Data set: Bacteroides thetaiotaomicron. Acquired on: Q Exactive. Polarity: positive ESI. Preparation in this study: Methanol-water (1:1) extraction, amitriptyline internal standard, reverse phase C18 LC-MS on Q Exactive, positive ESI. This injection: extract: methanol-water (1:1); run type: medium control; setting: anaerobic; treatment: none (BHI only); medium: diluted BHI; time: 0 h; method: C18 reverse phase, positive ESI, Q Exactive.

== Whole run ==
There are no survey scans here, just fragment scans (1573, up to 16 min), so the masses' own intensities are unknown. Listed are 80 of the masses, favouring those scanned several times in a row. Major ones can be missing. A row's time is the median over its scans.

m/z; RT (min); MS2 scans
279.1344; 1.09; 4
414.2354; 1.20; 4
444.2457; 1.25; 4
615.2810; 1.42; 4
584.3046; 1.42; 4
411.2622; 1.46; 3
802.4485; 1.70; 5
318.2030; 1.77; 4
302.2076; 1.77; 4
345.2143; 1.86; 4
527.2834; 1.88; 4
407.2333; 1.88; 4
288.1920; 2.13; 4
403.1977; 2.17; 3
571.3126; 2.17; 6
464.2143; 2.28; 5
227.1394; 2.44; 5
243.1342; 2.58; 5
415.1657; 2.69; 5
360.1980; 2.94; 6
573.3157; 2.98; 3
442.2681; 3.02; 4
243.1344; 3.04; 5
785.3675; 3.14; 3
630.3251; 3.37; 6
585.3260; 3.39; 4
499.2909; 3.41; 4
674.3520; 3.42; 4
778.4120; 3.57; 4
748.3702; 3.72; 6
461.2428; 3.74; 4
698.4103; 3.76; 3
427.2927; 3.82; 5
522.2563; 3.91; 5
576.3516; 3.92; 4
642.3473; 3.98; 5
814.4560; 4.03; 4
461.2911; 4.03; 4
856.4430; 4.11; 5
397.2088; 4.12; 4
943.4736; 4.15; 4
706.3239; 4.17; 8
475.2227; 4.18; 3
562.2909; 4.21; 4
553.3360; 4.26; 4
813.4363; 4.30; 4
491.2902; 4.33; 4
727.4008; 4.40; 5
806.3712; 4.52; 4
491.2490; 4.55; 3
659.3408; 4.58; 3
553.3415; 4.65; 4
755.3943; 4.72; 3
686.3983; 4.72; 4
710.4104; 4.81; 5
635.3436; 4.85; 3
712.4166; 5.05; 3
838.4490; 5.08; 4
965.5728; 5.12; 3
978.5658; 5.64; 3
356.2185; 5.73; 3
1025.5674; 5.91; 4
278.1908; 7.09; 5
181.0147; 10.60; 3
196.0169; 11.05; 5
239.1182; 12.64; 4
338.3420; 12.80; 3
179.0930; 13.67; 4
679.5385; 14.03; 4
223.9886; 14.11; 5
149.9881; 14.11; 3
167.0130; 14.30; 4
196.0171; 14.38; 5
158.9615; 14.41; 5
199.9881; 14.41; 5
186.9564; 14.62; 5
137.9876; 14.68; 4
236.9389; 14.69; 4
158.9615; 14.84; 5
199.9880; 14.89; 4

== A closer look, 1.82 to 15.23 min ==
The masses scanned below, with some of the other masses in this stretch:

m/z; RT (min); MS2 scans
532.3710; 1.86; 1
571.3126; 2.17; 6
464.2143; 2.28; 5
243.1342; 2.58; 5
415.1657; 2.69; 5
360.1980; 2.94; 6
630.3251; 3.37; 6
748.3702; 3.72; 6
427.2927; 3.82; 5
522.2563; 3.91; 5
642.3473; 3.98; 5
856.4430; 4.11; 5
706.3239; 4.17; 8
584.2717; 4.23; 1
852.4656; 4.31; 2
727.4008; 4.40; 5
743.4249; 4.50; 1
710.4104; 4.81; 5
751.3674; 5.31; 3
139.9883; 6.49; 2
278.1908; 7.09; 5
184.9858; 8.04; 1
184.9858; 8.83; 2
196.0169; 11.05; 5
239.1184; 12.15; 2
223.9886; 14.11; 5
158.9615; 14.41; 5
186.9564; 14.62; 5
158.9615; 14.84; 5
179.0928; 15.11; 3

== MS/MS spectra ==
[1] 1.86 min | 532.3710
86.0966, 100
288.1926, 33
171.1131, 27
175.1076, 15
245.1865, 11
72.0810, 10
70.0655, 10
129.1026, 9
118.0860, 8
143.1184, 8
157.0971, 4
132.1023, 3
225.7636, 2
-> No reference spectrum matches. No confident formula. Low-mass fragments fit 171.1131 C8H15N2O2+, 129.1026 C6H13N2O+, 86.0966 C5H12N+, 72.0810 C4H10N+, 70.0655 C4H8N+. Possible markers: 86.0966 (leucine or isoleucine immonium).

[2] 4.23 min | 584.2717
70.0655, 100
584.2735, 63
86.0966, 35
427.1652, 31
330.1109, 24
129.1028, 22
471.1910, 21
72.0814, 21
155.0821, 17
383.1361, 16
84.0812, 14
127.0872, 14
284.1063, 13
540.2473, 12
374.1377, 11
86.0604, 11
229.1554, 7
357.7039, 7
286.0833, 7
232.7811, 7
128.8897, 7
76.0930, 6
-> C24H43N5NaO8S+; most likely C24H43N5O8S as [M+Na]+. No structure assigned. Another ion of the same compound would help confirm this.

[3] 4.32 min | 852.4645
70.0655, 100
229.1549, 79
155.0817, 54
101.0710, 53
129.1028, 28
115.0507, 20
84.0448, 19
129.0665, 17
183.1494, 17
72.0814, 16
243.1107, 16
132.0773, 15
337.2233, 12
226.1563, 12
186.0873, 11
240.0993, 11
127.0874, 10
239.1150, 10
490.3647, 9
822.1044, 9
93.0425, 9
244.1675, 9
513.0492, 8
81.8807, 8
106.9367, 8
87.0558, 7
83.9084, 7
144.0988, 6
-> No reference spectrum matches. No confident formula. Low-mass fragments fit 155.0817 C7H11N2O2+, 129.1028 C6H13N2O+, 115.0507 C4H7N2O2+, 101.0710 C4H9N2O+, 70.0655 C4H8N+. Possible markers: 70.0655 (proline immonium).

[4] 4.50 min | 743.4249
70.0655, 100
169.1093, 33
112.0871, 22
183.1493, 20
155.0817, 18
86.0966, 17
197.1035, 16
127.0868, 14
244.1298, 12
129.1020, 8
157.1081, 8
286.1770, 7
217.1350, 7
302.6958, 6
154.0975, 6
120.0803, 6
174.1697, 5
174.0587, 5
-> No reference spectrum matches. No confident formula. Low-mass fragments fit 155.0817 C7H11N2O2+, 127.0868 C6H11N2O+, 112.0871 C5H10N3+, 86.0966 C5H12N+, 70.0655 C4H8N+. Possible markers: 86.0966 (leucine or isoleucine immonium), 70.0655 (proline immonium).

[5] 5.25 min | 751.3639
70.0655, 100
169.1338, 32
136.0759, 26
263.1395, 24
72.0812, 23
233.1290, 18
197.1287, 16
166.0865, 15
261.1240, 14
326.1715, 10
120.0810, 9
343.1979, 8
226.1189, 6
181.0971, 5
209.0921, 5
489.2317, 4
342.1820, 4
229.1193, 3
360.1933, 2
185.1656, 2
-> Best ion formula, uncertain: C38H51N6O10+. A better scan would help confirm this.

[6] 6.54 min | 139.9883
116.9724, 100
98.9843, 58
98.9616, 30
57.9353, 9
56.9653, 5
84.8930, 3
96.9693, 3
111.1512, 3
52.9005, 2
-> Likely inorganic or metal-containing ion.

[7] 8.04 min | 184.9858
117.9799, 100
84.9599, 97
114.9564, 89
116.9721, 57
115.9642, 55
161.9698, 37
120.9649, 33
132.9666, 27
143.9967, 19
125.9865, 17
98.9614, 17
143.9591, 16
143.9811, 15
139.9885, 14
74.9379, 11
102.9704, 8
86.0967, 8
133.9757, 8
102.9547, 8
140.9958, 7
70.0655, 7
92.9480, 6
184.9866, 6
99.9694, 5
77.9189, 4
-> Likely inorganic or metal-containing ion.

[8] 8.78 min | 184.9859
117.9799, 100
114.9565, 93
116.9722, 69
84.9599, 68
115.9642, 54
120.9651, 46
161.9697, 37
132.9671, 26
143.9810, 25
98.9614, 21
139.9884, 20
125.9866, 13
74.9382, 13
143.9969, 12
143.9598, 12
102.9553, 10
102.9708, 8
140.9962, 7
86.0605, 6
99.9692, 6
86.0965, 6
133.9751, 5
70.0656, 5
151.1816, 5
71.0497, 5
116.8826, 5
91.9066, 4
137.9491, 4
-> Likely inorganic or metal-containing ion.

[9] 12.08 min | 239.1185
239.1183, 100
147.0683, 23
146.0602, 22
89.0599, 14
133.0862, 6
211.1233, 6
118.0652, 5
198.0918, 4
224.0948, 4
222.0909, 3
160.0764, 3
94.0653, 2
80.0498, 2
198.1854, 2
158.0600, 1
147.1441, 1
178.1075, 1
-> C15H15N2O+; most likely C15H14N2O as [M+H]+. No structure assigned. A better scan would help confirm this.
Possible structures for C15H14N2O [M+H]+ (probability): 0.09 1-methyl-3-(pyridin-4-ylmethyl)-3H-indol-2-one, CN1C(=O)C(Cc2ccncc2)c2ccccc21; 0.03 1-methyl-3-(pyridin-3-ylmethyl)-3H-indol-2-one, CN1C(=O)C(Cc2cccnc2)c2ccccc21; 0.88 none of these

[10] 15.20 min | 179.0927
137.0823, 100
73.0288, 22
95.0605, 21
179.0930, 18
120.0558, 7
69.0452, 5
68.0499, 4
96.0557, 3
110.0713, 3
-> C8H11N4O+; most likely C8H10N4O as [M+H]+. No structure assigned. A better scan would help confirm this.

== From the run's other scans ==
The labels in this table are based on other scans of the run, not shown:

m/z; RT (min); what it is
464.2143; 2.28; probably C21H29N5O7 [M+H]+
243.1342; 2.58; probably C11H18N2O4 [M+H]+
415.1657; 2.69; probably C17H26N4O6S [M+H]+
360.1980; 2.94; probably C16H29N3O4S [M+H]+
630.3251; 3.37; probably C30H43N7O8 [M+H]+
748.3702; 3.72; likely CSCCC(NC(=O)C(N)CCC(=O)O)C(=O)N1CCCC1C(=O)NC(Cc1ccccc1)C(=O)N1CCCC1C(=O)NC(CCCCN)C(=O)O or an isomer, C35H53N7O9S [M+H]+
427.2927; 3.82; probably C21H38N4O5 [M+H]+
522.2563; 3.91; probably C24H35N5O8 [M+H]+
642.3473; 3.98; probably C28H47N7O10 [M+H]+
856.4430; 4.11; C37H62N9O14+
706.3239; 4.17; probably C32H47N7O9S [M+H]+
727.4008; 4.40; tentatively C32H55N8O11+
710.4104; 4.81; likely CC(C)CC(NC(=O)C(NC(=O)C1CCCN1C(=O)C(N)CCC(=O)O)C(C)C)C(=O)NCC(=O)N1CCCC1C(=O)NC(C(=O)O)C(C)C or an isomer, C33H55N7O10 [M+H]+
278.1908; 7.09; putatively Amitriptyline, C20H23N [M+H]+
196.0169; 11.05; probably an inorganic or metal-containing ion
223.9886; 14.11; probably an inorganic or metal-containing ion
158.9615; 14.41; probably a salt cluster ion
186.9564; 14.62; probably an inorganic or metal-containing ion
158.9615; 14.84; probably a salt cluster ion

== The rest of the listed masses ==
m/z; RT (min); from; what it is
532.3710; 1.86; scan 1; unknown
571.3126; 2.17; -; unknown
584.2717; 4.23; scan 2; probably C24H43N5O8S [M+Na]+
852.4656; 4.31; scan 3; unknown
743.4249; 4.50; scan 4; unknown
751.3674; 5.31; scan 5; tentatively C38H51N6O10+
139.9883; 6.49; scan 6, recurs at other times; probably an inorganic or metal-containing ion (perhaps background, or a peak's tail)
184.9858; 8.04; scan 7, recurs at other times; probably an inorganic or metal-containing ion (perhaps background, or a peak's tail)
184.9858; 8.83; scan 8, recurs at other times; probably an inorganic or metal-containing ion (perhaps background, or a peak's tail)
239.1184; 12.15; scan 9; probably C15H14N2O [M+H]+
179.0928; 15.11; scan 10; probably C8H10N4O [M+H]+